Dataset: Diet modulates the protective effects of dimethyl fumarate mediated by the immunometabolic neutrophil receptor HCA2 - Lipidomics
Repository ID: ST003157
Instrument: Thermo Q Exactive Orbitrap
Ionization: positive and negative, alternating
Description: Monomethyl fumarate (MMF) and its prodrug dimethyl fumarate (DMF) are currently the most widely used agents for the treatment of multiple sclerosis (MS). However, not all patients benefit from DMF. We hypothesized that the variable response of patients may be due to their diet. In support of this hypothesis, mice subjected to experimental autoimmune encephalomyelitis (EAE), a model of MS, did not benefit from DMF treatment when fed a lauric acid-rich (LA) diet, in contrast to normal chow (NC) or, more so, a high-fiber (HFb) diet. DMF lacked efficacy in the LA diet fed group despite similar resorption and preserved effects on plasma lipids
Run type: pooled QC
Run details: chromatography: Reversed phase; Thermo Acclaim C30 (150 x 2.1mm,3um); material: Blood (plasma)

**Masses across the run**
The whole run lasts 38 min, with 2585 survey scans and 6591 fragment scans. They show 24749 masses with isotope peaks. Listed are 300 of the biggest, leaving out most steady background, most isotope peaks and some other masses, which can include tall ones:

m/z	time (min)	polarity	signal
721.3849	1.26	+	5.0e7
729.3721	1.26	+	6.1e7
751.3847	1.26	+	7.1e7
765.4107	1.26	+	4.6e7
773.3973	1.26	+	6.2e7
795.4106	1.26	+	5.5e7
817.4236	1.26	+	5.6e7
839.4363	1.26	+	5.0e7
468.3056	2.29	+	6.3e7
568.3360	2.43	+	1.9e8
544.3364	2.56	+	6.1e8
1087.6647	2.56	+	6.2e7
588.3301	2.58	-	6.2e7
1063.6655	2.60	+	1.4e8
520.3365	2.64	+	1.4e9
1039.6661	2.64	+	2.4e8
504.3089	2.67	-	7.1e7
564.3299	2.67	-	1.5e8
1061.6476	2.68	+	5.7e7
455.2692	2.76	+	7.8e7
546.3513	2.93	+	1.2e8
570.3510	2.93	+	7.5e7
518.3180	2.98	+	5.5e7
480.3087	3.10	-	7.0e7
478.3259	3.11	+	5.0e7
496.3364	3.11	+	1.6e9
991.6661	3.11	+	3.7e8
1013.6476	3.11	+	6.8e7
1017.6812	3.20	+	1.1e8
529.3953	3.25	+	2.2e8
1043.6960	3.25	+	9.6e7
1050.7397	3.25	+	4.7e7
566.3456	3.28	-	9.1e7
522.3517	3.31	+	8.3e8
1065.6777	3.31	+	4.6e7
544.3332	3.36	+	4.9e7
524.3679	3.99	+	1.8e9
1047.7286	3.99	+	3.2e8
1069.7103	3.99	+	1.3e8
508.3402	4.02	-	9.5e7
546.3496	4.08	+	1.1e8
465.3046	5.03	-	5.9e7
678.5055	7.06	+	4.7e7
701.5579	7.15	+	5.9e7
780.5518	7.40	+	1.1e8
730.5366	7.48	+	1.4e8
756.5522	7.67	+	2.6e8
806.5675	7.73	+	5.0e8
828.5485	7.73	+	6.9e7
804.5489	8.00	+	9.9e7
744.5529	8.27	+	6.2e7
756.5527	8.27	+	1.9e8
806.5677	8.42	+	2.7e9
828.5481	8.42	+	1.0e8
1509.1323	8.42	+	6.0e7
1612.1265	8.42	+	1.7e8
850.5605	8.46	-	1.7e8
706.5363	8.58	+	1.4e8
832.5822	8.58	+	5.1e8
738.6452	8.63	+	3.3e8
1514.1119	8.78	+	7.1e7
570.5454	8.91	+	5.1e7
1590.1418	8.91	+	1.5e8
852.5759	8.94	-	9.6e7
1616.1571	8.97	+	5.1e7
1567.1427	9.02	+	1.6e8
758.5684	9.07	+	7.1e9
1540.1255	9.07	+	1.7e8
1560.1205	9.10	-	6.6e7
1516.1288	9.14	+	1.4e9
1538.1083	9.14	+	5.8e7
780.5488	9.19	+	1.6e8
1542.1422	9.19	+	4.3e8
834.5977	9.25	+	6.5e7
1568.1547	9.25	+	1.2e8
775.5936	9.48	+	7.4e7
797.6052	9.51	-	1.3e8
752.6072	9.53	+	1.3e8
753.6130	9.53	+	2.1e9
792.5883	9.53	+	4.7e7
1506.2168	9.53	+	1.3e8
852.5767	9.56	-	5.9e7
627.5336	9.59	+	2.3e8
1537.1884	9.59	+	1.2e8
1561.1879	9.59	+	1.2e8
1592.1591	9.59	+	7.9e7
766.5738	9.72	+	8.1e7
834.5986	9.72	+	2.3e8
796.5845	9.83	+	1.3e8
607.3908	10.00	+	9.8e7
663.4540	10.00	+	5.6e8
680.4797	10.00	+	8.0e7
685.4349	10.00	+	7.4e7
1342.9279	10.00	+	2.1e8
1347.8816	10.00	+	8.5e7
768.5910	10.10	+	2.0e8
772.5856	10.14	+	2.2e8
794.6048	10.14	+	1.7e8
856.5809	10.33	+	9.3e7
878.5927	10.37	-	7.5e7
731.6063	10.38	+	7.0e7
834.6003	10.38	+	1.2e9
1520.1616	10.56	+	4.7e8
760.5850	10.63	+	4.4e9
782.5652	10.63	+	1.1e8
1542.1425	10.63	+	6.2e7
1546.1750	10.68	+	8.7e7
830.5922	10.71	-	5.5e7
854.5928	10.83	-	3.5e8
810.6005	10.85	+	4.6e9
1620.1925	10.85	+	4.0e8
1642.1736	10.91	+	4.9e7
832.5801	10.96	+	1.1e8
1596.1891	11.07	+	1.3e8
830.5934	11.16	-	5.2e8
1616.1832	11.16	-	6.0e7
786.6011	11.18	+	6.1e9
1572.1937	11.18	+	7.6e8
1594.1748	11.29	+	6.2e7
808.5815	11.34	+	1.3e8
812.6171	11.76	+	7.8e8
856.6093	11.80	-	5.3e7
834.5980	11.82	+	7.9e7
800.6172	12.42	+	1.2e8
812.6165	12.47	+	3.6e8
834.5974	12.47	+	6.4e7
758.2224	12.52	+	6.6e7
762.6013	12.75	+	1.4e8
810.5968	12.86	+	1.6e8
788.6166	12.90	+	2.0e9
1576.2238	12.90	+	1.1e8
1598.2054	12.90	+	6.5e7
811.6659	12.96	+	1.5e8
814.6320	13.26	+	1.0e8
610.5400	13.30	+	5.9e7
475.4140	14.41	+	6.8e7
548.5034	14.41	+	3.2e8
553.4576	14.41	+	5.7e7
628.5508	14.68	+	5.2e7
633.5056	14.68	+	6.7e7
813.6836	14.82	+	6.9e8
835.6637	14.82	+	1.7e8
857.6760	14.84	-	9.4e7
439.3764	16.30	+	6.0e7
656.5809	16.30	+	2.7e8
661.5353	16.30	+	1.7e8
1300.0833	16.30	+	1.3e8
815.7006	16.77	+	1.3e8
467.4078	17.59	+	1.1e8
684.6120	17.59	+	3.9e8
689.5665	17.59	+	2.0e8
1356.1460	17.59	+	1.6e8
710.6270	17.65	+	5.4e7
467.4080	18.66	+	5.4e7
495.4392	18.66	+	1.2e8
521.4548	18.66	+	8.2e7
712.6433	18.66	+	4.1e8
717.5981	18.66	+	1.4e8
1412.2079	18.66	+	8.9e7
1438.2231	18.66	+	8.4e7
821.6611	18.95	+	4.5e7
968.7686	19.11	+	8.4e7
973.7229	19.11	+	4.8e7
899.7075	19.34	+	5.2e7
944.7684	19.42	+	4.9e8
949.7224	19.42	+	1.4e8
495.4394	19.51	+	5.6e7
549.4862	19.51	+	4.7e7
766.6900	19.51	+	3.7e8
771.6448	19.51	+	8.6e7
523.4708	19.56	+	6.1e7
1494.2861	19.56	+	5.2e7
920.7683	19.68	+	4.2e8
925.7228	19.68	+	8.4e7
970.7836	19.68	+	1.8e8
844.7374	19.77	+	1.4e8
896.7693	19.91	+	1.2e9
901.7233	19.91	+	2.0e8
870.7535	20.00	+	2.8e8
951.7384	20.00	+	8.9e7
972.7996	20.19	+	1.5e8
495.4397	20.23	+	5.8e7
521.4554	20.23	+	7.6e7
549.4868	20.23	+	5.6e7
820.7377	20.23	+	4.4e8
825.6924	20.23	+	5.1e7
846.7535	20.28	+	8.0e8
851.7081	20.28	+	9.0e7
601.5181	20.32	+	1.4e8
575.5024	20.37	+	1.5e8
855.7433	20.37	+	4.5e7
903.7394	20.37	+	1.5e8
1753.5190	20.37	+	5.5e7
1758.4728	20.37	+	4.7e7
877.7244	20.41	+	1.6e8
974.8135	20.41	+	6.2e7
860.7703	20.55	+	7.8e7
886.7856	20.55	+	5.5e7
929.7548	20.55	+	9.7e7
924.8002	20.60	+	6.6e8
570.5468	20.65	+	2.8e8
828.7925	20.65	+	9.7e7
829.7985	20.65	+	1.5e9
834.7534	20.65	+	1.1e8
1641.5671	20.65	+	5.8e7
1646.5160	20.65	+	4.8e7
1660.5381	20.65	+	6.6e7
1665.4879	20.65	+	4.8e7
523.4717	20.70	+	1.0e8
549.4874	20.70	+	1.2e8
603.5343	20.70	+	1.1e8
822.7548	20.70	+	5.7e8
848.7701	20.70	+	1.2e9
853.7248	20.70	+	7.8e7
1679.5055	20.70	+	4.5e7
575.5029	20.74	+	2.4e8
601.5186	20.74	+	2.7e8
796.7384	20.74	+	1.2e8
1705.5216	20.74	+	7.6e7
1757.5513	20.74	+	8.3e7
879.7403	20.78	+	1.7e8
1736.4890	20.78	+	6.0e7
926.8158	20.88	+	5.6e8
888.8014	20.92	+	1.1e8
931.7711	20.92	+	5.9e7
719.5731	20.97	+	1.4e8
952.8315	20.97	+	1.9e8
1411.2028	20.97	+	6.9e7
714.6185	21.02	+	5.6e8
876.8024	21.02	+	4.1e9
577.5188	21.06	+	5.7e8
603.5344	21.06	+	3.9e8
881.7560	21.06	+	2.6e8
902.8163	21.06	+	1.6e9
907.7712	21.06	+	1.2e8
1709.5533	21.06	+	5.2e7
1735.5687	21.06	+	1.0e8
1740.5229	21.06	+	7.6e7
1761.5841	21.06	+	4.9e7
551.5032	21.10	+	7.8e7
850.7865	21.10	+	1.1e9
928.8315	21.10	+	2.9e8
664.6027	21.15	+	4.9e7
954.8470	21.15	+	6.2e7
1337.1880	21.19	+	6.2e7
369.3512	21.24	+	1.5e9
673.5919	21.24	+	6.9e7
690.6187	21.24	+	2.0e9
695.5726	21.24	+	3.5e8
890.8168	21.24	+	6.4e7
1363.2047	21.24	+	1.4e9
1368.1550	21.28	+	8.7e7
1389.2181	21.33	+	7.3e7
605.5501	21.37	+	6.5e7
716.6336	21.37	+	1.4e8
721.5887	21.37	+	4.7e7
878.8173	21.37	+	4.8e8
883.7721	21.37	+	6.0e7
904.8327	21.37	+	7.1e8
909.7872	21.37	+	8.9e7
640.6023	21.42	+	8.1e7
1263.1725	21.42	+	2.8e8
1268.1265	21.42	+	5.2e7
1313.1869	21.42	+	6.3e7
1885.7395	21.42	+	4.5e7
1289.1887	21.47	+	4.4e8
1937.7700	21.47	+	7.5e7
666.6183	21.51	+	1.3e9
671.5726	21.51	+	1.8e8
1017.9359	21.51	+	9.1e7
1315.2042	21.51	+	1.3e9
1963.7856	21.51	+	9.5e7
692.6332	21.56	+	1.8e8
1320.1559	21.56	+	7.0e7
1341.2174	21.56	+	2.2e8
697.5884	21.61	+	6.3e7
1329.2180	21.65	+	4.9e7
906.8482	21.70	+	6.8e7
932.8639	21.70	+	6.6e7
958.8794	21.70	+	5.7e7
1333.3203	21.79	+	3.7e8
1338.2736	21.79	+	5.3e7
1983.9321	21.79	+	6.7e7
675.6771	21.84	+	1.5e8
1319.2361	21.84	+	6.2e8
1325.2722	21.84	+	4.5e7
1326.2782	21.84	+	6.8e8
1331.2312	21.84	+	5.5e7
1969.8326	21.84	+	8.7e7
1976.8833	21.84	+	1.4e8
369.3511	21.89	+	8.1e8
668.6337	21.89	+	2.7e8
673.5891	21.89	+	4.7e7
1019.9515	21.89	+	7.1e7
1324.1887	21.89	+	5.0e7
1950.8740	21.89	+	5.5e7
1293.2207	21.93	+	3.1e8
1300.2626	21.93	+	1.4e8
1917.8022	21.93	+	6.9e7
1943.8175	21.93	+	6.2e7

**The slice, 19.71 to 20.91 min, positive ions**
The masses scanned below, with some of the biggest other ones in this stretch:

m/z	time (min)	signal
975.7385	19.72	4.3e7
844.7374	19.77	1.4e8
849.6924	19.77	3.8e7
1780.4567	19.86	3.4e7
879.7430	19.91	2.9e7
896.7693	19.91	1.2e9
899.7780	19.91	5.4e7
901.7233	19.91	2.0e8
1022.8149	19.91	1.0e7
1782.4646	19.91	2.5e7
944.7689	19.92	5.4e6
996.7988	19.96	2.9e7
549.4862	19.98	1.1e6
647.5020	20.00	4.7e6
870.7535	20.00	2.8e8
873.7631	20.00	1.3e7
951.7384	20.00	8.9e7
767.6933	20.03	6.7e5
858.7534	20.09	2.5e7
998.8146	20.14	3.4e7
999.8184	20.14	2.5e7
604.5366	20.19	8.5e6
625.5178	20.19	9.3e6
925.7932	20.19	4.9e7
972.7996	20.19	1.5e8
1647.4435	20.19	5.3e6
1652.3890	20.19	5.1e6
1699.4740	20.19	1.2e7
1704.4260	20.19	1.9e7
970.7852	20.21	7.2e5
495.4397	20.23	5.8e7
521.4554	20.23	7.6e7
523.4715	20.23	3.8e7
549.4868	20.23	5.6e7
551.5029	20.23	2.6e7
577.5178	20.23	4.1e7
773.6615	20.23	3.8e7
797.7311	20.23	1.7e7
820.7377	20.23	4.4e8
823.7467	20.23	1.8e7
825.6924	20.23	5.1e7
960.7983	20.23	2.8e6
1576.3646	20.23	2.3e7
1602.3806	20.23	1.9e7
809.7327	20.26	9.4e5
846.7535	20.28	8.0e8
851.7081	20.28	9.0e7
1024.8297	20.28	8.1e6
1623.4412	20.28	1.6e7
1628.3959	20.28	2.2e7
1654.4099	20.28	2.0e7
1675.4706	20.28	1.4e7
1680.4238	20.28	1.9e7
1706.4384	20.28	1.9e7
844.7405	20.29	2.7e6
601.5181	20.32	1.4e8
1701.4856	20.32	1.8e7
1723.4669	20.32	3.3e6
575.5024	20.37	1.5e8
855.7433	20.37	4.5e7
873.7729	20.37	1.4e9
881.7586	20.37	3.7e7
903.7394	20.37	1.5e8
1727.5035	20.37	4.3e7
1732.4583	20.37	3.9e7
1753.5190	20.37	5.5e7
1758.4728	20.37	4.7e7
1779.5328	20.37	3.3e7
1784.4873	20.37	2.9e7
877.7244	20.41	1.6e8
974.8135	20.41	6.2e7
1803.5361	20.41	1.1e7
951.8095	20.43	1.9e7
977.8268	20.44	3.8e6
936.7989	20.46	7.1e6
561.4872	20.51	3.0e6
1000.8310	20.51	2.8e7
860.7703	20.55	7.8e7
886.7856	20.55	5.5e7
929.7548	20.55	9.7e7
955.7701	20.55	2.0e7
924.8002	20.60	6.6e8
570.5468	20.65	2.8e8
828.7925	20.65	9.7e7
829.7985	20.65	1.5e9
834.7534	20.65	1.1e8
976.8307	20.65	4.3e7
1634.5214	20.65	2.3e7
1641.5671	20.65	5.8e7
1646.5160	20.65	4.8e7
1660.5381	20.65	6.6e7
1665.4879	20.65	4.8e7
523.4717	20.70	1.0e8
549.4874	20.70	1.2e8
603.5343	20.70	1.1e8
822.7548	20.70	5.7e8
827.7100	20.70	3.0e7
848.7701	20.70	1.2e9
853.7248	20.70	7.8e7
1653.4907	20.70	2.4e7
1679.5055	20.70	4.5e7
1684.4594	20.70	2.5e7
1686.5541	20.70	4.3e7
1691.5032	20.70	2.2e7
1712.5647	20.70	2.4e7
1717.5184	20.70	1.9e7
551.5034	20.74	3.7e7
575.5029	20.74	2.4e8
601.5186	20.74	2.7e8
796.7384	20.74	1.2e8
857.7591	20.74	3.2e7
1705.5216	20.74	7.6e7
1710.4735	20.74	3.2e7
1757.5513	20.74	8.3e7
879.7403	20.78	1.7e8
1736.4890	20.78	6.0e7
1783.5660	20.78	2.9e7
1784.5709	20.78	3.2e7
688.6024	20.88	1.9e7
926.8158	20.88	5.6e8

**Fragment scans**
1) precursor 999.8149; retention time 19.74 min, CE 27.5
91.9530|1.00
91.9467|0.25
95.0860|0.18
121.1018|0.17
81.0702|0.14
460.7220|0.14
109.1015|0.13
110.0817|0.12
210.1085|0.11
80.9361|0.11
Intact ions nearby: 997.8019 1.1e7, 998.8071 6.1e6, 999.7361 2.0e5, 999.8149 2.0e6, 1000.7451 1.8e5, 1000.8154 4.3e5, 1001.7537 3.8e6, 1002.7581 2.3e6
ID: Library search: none. No confident formula. Small ions: 121.1018 C9H13+, 109.1015 C8H13+, 95.0860 C7H11+, 81.0702 C6H9+.

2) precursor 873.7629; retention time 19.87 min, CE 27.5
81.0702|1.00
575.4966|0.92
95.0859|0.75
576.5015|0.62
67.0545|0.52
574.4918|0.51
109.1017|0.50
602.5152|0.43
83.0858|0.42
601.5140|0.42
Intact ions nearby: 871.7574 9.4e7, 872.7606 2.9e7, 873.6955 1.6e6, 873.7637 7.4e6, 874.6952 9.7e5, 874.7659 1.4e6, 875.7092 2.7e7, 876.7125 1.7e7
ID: Composition C54H101N2O6+; not identified further. Another ion of the same compound would help confirm this. (p = 0.91)

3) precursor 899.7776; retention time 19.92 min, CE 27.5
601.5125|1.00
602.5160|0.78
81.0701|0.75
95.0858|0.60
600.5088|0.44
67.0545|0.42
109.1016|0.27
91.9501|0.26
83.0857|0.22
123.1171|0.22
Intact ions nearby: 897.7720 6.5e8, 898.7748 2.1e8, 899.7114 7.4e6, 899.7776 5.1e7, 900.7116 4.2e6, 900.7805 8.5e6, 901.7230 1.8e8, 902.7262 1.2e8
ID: Composition C56H103N2O6+; not identified further. Another ion of the same compound would help confirm this. (p = 0.96)

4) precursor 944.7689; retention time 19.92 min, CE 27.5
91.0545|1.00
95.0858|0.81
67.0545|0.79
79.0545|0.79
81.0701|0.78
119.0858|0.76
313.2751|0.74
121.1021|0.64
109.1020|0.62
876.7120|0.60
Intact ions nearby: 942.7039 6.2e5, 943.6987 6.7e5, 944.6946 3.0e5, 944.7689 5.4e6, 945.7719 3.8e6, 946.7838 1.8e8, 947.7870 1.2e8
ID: Composition C61H102NO6+; not identified further. (p = 1.00)

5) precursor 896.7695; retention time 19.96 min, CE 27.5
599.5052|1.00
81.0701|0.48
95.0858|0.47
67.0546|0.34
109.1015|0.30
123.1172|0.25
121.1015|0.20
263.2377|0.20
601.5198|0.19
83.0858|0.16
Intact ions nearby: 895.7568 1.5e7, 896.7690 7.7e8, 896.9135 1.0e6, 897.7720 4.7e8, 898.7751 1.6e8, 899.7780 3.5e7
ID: Lipid: TG 54:6 (C57H98O6, [M+NH4]+). Only the total of carbons and double bonds is known.

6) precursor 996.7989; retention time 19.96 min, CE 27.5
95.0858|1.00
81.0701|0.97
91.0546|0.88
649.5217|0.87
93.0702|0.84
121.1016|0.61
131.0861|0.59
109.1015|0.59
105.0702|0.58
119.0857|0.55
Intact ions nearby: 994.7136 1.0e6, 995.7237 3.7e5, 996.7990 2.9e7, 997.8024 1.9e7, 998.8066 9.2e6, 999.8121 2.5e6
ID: Best ion formula, uncertain: C65H106NO6+.

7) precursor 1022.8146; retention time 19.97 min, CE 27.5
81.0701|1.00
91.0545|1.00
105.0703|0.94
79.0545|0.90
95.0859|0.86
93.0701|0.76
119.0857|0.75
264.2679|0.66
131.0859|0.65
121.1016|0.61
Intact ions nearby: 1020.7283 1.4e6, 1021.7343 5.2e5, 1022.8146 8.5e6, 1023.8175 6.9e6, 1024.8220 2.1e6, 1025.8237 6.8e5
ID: Composition C67H108NO6+; not identified further. (p = 0.99) Class: Glycerolipids.

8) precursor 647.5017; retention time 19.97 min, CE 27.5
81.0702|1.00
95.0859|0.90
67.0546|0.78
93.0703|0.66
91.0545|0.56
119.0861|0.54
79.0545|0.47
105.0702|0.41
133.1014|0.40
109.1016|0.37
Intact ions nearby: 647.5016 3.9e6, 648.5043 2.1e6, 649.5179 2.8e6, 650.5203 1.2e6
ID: Composition C41H68NaO4+; not identified further. Another ion of the same compound would help confirm this. (p = 0.97)

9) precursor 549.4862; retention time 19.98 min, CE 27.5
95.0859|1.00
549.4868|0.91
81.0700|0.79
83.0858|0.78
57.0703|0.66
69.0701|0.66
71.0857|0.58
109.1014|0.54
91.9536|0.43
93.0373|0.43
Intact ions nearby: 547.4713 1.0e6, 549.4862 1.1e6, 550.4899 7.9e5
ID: Peaks explained: 95.0859 C7H11+, 83.0858 C6H11+, 81.0700 C6H9+, 71.0857 C5H11+, 69.0701 C5H9+, 57.0703 C4H9+. C35H65O4+; most likely C35H66O5 as [M+H-H2O]+. No structure assigned. (p = 0.92) Class: Glycerolipids.

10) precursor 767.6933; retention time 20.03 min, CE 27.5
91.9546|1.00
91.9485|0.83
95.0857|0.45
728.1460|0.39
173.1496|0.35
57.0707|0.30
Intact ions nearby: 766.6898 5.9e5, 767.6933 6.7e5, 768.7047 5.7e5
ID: Best ion formula, uncertain: C47H92NO6+. What was isolated is the M+1 isotope of that ion.

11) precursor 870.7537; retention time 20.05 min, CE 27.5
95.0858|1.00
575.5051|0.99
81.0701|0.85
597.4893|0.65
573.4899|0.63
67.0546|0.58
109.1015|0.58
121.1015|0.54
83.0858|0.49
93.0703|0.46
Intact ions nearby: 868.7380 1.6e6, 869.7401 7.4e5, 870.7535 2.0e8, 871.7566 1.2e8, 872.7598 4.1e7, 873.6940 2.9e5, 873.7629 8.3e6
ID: Peaks explained: 597.4893 C39H65O4+, 575.5051 C37H67O4+, 573.4899 C37H65O4+, 95.0858 C7H11+, 81.0701 C6H9+, 67.0546 C5H7+. Composition C55H100NO6+; not identified further. (p = 1.00) Class: Glycerolipids.

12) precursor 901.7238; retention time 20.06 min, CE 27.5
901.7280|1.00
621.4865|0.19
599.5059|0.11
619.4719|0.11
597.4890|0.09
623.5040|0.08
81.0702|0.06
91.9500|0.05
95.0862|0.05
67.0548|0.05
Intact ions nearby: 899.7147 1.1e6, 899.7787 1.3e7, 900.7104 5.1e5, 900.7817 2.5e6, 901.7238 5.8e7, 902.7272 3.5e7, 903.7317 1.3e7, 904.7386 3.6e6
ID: Elutes with scan 5, and the two masses fit one molecule, C57H98O6, as [M+NH4]+ there and [M+Na]+ here. The ion is then C57H98NaO6+.

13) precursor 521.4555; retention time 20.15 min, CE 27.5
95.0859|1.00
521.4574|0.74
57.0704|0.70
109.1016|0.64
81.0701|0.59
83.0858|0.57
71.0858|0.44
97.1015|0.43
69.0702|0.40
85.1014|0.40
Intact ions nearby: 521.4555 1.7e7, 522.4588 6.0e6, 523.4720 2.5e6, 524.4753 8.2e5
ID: Fragment formulas: 95.0859 C7H11+, 57.0704 C4H9+. Composition C33H61O4+; not identified further. (p = 0.99) Class: Glycerolipids.

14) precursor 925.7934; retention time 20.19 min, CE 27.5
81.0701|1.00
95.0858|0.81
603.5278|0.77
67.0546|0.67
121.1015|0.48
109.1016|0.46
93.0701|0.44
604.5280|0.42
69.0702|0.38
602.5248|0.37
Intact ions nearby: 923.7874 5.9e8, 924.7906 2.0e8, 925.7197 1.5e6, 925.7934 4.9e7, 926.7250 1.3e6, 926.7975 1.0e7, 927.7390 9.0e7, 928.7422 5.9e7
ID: Composition C58H105N2O6+; not identified further. Another ion of the same compound would help confirm this. (p = 0.97)

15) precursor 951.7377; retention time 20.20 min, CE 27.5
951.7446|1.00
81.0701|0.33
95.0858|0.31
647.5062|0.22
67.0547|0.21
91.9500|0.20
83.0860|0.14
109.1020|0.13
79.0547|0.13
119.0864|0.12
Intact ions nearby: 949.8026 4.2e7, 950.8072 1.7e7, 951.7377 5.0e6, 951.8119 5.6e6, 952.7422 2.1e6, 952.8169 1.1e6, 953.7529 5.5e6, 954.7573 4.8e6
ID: Fragment formulas: 95.0858 C7H11+, 83.0860 C6H11+, 81.0701 C6H9+, 67.0547 C5H7+. Best ion formula, uncertain: C61H100NaO6+. The spectrum may be mixed.

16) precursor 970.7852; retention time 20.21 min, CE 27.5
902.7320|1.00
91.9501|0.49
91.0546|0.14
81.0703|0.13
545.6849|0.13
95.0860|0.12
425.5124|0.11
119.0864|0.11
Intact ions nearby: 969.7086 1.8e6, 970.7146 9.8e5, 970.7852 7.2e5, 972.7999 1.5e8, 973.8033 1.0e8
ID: Composition C63H104NO6+; not identified further. (p = 0.97) Class: Glycerolipids. This scan alone may not settle the call. The spectrum may be mixed.

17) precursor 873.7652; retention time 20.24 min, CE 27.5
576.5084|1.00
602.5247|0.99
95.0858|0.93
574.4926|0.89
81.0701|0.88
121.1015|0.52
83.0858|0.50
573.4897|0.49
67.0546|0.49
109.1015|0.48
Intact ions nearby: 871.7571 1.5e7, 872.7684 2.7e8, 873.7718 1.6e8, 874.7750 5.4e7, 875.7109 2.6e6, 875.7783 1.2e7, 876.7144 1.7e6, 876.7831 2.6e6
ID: Composition C54H101N2O6+; not identified further. Another ion of the same compound would help confirm this. (p = 0.97)

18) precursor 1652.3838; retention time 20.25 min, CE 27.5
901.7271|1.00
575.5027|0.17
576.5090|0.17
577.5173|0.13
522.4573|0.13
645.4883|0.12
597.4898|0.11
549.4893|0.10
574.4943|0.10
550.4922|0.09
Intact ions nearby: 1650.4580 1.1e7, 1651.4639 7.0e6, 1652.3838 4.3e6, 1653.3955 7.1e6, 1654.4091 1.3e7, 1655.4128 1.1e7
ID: Best ion formula, uncertain: C104H188NaO12+. Another ion of the same compound would help confirm this. Much of the strong signal is not assigned to this ion.

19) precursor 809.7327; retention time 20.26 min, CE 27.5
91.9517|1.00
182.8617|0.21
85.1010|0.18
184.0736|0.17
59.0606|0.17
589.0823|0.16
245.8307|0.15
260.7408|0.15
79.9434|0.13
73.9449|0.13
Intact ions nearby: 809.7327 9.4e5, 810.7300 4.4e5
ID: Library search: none. No confident formula. Small ions: 85.1010 C6H13+, 59.0606 C2H7N2+.

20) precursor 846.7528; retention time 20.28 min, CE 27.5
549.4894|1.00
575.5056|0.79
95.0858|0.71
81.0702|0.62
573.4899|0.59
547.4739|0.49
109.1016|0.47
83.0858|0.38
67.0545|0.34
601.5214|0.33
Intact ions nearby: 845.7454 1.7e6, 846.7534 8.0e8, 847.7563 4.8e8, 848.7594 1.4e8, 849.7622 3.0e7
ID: Peaks explained: 575.5056 C37H67O4+, 549.4894 C35H65O4+, 95.0858 C7H11+. Lipid: TG 50:3 (C53H96O6, [M+NH4]+). Only the total of carbons and double bonds is known.

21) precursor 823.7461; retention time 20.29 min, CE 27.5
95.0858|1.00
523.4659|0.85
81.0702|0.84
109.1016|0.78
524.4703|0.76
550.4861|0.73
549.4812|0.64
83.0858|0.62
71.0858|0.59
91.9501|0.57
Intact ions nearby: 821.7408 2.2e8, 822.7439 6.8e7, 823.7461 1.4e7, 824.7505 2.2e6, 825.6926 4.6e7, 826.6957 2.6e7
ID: Best ion formula, uncertain: C50H99N2O6+. Another ion of the same compound would help confirm this. (p = 0.66)

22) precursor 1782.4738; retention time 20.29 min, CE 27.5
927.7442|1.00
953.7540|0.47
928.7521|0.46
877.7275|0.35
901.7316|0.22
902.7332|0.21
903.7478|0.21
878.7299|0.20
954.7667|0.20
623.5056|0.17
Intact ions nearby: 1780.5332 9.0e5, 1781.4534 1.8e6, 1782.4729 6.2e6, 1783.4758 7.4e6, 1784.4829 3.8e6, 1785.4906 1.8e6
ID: Best ion formula, uncertain: C116H197O12+. Another ion of the same compound would help confirm this. Much of the strong signal is not assigned to this ion.

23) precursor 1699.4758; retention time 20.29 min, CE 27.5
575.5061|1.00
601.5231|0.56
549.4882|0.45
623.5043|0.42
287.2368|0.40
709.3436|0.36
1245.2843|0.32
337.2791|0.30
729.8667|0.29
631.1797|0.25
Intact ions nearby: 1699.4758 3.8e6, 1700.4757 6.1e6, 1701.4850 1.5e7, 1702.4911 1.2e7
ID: Best ion formula, uncertain: C108H196NO12+. Another ion of the same compound would help confirm this. Much of the strong signal is not assigned to this ion.

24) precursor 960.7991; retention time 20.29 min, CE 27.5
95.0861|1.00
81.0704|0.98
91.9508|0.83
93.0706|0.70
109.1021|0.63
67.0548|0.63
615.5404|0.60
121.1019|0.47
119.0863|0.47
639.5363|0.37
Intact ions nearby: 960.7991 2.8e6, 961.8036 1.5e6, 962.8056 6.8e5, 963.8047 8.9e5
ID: Best ion formula, uncertain: C62H106NO6+. This scan alone may not settle the call. (p = 0.79)

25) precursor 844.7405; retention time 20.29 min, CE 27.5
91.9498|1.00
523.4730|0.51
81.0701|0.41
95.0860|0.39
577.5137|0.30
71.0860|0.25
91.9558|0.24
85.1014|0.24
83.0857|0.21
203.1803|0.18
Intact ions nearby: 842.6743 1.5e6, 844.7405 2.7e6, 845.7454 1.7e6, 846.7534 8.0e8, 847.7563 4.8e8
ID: Composition C53H98NO6+; not identified further. (p = 0.96) Class: Glycerolipids. This scan alone may not settle the call.

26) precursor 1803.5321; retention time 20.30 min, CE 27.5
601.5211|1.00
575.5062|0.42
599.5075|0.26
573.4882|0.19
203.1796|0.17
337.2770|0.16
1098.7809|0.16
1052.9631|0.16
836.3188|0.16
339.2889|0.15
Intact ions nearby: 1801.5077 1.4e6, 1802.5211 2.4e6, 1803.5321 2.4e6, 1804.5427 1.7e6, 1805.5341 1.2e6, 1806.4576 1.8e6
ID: Best ion formula, uncertain: C116H204NO12+. Another ion of the same compound would help confirm this. Much of the strong signal is not assigned to this ion.

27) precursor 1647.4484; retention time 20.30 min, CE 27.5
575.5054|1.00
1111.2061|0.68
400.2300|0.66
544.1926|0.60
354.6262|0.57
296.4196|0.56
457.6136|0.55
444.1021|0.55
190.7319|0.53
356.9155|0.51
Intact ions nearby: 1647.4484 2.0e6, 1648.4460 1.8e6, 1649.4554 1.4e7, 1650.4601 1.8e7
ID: Best ion formula, uncertain: C104H192NO12+. Another ion of the same compound would help confirm this. Much of the strong signal is not assigned to this ion.

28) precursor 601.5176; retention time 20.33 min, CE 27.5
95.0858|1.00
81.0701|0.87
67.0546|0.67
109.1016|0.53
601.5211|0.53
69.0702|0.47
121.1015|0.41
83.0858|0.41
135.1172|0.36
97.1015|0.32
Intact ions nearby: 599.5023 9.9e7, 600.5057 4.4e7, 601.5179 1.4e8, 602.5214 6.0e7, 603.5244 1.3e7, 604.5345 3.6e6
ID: Assigned product ions: 95.0858 C7H11+, 81.0701 C6H9+, 67.0546 C5H7+. C39H69O4+; most likely C39H70O5 as [M+H-H2O]+. No structure assigned. (p = 0.90) Class: Glycerolipids.

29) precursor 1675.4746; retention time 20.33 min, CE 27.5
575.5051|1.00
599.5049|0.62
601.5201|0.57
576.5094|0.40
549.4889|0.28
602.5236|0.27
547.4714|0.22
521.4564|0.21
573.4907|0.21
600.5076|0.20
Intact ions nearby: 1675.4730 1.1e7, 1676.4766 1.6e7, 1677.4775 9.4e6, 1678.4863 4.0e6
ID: Comes out with scan 20, and the two masses fit one molecule, C53H96O6, as [M+NH4]+ there and [2M+NH4]+ here. The ion is then C106H196NO12+.

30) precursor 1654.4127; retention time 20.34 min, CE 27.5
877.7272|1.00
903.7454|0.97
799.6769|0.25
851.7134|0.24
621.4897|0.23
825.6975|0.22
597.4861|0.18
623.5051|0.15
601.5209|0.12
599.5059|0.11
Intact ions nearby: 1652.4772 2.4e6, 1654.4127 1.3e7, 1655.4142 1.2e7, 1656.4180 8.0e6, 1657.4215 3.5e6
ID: Best ion formula, uncertain: C106H189O12+. Another ion of the same compound would help confirm this. Much of the strong signal is not assigned to this ion.

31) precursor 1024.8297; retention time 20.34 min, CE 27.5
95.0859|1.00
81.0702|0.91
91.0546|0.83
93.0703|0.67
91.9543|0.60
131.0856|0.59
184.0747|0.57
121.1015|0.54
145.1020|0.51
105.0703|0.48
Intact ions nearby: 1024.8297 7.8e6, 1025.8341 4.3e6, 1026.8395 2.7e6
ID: Assigned ions: 95.0859 C7H11+, 91.0546 C7H7+, 81.0702 C6H9+. Level 4: C67H110NO6+.

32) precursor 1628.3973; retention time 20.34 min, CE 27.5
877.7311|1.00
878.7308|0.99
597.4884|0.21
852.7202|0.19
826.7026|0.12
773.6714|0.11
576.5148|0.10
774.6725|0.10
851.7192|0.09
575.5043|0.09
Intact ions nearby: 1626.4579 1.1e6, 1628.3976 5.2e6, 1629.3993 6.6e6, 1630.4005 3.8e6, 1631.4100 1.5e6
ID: Best ion formula, uncertain: C102H188NaO12+. Another ion of the same compound would help confirm this. Much of the strong signal is not assigned to this ion.

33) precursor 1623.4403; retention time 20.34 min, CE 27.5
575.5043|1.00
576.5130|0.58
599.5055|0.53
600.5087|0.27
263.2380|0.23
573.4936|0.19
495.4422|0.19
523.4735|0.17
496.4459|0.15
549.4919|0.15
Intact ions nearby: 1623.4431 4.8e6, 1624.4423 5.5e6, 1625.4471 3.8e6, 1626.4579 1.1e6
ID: Composition C102H192NO12+; not identified further. Another ion of the same compound would help confirm this. Much of the strong signal is not assigned to this ion.

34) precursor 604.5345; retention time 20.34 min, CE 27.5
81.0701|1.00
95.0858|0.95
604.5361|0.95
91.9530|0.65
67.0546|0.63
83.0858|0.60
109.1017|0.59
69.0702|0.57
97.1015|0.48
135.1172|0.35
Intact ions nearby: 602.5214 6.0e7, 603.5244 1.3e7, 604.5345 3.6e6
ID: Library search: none. No confident formula. Small ions: 109.1017 C8H13+, 95.0858 C7H11+, 83.0858 C6H11+, 81.0701 C6H9+, 67.0546 C5H7+.

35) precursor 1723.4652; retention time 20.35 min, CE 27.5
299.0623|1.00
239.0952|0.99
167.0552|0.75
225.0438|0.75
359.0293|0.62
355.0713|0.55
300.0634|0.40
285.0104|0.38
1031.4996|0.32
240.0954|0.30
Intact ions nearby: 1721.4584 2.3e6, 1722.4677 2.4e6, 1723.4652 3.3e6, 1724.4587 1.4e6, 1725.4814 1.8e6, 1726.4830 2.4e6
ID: Likely siloxane background ion. (p = 0.95)

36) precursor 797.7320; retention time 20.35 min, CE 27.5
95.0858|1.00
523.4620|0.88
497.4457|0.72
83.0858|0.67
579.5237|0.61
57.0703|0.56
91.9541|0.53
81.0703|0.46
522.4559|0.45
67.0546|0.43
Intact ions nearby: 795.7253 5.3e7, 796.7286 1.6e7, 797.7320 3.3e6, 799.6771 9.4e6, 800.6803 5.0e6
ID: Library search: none. No confident formula. Small ions: 95.0858 C7H11+, 83.0858 C6H11+, 81.0703 C6H9+, 67.0546 C5H7+, 57.0703 C4H9+.

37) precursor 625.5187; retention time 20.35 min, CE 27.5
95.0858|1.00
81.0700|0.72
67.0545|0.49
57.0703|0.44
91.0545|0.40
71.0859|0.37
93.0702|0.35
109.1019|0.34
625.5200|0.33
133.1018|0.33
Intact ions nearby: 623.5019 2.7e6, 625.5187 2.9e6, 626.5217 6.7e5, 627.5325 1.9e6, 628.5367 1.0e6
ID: C41H69O4+; most likely C41H70O5 as [M+H-H2O]+. No structure assigned. (p = 0.90)

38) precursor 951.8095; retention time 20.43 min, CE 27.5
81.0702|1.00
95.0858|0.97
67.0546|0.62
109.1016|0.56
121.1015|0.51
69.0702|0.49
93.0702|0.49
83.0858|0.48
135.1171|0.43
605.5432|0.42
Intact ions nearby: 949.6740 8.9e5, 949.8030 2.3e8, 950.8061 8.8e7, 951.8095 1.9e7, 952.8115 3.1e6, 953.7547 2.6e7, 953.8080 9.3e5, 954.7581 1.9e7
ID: Composition C60H107N2O6+; not identified further. Another ion of the same compound would help confirm this. (p = 0.96)

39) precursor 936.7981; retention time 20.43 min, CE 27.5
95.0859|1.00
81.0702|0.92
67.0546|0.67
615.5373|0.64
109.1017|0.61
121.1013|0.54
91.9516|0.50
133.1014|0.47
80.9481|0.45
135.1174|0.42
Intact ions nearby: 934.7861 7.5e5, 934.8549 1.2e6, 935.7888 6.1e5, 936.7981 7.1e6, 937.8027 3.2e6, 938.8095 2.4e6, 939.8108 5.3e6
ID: Composition C60H106NO6+; not identified further. (p = 1.00) Class: Glycerolipids.

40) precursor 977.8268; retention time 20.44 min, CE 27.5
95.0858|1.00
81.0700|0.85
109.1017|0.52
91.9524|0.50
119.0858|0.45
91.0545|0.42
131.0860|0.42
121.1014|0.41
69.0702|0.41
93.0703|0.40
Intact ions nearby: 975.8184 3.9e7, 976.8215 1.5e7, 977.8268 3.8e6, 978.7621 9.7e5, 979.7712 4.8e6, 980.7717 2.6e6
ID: Composition C62H109N2O6+; not identified further. Another ion of the same compound would help confirm this. (p = 0.96)

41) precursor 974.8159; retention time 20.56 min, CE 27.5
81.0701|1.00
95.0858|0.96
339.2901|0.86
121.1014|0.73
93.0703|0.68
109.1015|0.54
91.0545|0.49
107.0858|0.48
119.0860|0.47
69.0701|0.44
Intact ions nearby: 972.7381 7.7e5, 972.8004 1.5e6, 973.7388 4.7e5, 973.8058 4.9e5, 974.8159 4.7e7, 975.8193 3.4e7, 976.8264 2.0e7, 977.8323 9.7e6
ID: Lipid: TG 60:9 (C63H104O6, [M+NH4]+).

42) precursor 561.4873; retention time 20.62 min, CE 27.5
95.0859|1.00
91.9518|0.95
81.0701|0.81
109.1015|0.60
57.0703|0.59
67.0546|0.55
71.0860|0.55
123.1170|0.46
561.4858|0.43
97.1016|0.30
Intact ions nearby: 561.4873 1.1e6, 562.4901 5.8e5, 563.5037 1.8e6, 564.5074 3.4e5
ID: Best ion formula, uncertain: C36H65O4+.

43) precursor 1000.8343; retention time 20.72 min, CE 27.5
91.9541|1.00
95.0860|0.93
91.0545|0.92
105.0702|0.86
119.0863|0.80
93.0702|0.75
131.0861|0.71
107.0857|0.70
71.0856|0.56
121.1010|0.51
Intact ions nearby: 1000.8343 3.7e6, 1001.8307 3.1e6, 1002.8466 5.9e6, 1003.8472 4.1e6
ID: Best ion formula, uncertain: C65H110NO6+. (p = 0.74)

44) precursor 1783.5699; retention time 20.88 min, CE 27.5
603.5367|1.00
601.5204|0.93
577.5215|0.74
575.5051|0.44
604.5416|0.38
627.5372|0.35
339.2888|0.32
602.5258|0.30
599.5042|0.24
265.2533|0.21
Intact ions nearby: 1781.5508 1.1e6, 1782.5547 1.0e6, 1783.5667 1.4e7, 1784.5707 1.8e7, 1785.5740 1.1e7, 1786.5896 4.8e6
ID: Composition C114H208NO12+; not identified further. Another ion of the same compound would help confirm this. Much of the strong signal is not assigned to this ion.

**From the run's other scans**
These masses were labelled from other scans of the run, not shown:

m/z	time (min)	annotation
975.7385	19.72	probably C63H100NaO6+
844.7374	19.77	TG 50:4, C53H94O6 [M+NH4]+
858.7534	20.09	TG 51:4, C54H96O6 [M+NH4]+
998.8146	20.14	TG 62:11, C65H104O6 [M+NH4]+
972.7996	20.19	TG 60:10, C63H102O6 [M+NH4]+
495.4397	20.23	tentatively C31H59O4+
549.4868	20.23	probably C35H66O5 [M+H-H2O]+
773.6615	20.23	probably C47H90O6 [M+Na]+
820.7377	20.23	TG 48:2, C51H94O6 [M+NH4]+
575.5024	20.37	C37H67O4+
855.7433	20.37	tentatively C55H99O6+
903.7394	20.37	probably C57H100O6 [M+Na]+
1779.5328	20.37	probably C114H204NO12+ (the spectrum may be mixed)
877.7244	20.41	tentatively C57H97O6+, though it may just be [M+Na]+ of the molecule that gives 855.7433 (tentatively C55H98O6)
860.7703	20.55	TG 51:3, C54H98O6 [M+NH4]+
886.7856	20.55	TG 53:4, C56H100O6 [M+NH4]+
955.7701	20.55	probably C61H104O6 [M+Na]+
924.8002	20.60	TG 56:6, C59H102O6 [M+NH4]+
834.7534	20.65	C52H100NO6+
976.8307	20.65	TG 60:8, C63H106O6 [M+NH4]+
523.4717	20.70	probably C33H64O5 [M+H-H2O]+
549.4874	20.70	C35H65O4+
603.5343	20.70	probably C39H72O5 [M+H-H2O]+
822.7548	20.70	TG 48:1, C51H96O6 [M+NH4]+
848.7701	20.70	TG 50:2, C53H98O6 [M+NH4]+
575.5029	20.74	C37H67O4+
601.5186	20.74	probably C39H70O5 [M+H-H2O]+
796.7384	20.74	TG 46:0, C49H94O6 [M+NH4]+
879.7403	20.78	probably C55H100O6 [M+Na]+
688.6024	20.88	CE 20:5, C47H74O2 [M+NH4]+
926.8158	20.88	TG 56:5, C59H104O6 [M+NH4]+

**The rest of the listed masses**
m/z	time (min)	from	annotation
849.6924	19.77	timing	probably [M+Na]+ of the molecule that gives 844.7374 (TG 50:4)
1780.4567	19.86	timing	probably [2M+Na]+ of the molecule that gives 896.7693 (TG 54:6)
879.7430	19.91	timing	probably [M+H]+ of the molecule that gives 896.7693 (TG 54:6)
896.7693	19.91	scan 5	TG 54:6, C57H98O6 [M+NH4]+
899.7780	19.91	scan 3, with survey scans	probably an isotope peak of 896.7693, and not the ion that its scan alone suggests
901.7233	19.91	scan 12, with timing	probably [M+Na]+ of the molecule that gives 896.7693 (TG 54:6)
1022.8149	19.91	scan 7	C67H108NO6+
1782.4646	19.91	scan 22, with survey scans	probably an isotope peak of 1780.4567, and not the ion that its scan alone suggests
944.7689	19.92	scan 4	C61H102NO6+
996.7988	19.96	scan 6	tentatively C65H106NO6+
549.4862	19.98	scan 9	probably C35H66O5 [M+H-H2O]+
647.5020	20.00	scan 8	probably C41H68NaO4+
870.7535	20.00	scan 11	C55H100NO6+
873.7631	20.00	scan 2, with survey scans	probably an isotope peak of 870.7535, and not the ion that its scan alone suggests
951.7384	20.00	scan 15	tentatively C61H100NaO6+ (the spectrum may be mixed)
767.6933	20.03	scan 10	perhaps an isotope peak of C47H92NO6+
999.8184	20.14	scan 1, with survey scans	probably an isotope peak of 998.8146
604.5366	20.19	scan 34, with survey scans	probably an isotope peak of 603.5333
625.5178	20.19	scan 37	probably C41H70O5 [M+H-H2O]+
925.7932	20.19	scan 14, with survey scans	probably an isotope peak of 922.7842, and not the ion that its scan alone suggests
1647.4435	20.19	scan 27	tentatively C104H192NO12+ (the spectrum may be mixed)
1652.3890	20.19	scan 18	tentatively C104H188NaO12+ (the spectrum may be mixed)
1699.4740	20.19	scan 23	tentatively C108H196NO12+ (the spectrum may be mixed)
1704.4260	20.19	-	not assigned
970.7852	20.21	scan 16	probably C63H104NO6+ (the spectrum may be mixed)
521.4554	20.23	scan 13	C33H61O4+
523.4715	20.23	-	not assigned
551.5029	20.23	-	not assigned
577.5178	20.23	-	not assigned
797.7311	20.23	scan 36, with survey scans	probably an isotope peak of 794.7220
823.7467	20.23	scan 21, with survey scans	probably an isotope peak of 820.7377, and not the ion that its scan alone suggests
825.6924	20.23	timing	probably [M+Na]+ of the molecule that gives 820.7377 (TG 48:2)
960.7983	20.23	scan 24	tentatively C62H106NO6+
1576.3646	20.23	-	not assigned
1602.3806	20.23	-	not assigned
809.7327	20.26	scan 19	not assigned
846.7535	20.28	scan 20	TG 50:3, C53H96O6 [M+NH4]+
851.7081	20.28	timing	probably [M+Na]+ of the molecule that gives 846.7535 (TG 50:3)
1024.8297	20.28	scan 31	C67H110NO6+
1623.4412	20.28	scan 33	probably C102H192NO12+ (the spectrum may be mixed)
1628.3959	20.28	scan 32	tentatively C102H188NaO12+ (the spectrum may be mixed)
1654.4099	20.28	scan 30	tentatively C106H189O12+ (the spectrum may be mixed)
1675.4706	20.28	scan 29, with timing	probably [2M+NH4]+ of the molecule that gives 846.7535 (TG 50:3)
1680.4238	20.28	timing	probably [2M+Na]+ of the molecule that gives 846.7535 (TG 50:3)
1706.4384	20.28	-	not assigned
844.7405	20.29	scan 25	probably C53H98NO6+
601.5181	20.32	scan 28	probably C39H70O5 [M+H-H2O]+
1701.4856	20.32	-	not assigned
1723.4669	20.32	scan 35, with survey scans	probably an isotope peak of 1722.4662
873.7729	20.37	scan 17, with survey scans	probably an isotope peak of 872.7702, and not the ion that its scan alone suggests
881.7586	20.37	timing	probably [M+H]+ of the molecule that gives 903.7394 (C57H100O6)
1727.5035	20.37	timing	probably [2M+NH4]+ of the molecule that gives 855.7433 (tentatively C55H98O6)
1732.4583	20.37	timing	probably [2M+Na]+ of the molecule that gives 855.7433 (tentatively C55H98O6)
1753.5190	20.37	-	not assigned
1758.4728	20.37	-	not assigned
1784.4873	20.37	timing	probably [2M+Na]+ of the molecule that gives 903.7394 (C57H100O6)
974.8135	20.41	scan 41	TG 60:9, C63H104O6 [M+NH4]+
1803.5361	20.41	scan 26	tentatively C116H204NO12+ (the spectrum may be mixed)
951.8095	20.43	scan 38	probably C60H107N2O6+
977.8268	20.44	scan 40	probably C62H109N2O6+
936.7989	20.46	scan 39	C60H106NO6+
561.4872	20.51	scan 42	tentatively C36H65O4+
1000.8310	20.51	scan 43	tentatively C65H110NO6+
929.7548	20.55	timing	probably [M+Na]+ of the molecule that gives 924.8002 (TG 56:6)
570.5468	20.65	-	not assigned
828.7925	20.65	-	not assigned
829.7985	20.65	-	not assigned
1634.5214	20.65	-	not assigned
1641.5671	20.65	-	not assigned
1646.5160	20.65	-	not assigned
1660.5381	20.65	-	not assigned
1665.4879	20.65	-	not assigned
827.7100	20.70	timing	probably [M+Na]+ of the molecule that gives 822.7548 (TG 48:1)
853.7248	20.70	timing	probably [M+Na]+ of the molecule that gives 848.7701 (TG 50:2)
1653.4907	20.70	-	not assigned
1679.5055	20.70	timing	probably [2M+NH4]+ of the molecule that gives 848.7701 (TG 50:2)
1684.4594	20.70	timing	probably [2M+Na]+ of the molecule that gives 848.7701 (TG 50:2)
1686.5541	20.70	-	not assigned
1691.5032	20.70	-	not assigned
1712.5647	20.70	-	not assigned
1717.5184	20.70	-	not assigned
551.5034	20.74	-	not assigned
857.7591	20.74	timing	probably [M+H]+ of the molecule that gives 879.7403 (C55H100O6)
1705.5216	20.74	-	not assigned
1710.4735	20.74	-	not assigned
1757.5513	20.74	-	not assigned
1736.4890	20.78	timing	probably [2M+Na]+ of the molecule that gives 879.7403 (C55H100O6)
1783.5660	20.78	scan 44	probably C114H208NO12+ (the spectrum may be mixed)
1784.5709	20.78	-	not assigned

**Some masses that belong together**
- At 19.77 min, 2 masses probably come from one molecule, TG 50:4 (C53H94O6): 844.7374 [M+NH4]+ and 849.6924 [M+Na]+.
- At 19.91 min, 4 masses probably come from one molecule, TG 54:6 (C57H98O6): 896.7693 [M+NH4]+, 879.7430 [M+H]+, 901.7233 [M+Na]+ and 1780.4567 [2M+Na]+.
- At 20.23 min, 2 masses probably come from one molecule, TG 48:2 (C51H94O6): 820.7377 [M+NH4]+ and 825.6924 [M+Na]+.
- At 20.28 min, 4 masses probably come from one molecule, TG 50:3 (C53H96O6): 846.7535 [M+NH4]+, 851.7081 [M+Na]+, 1680.4238 [2M+Na]+ and 1675.4706 [2M+NH4]+.
- At 20.37 min, 3 masses probably come from one molecule, C57H100O6: 903.7394 [M+Na]+, 881.7586 [M+H]+ and 1784.4873 [2M+Na]+.
- At 20.37 min, 3 masses probably come from one molecule, C55H98O6: 855.7433 [M+H]+, 1732.4583 [2M+Na]+ and 1727.5035 [2M+NH4]+.
- At 20.60 min, 2 masses probably come from one molecule, TG 56:6 (C59H102O6): 924.8002 [M+NH4]+ and 929.7548 [M+Na]+.
- At 20.70 min, 4 masses probably come from one molecule, TG 50:2 (C53H98O6): 848.7701 [M+NH4]+, 853.7248 [M+Na]+, 1684.4594 [2M+Na]+ and 1679.5055 [2M+NH4]+.
- At 20.70 min, 2 masses probably come from one molecule, TG 48:1 (C51H96O6): 822.7548 [M+NH4]+ and 827.7100 [M+Na]+.
- At 20.78 min, 3 masses probably come from one molecule, C55H100O6: 879.7403 [M+Na]+, 857.7591 [M+H]+ and 1736.4890 [2M+Na]+.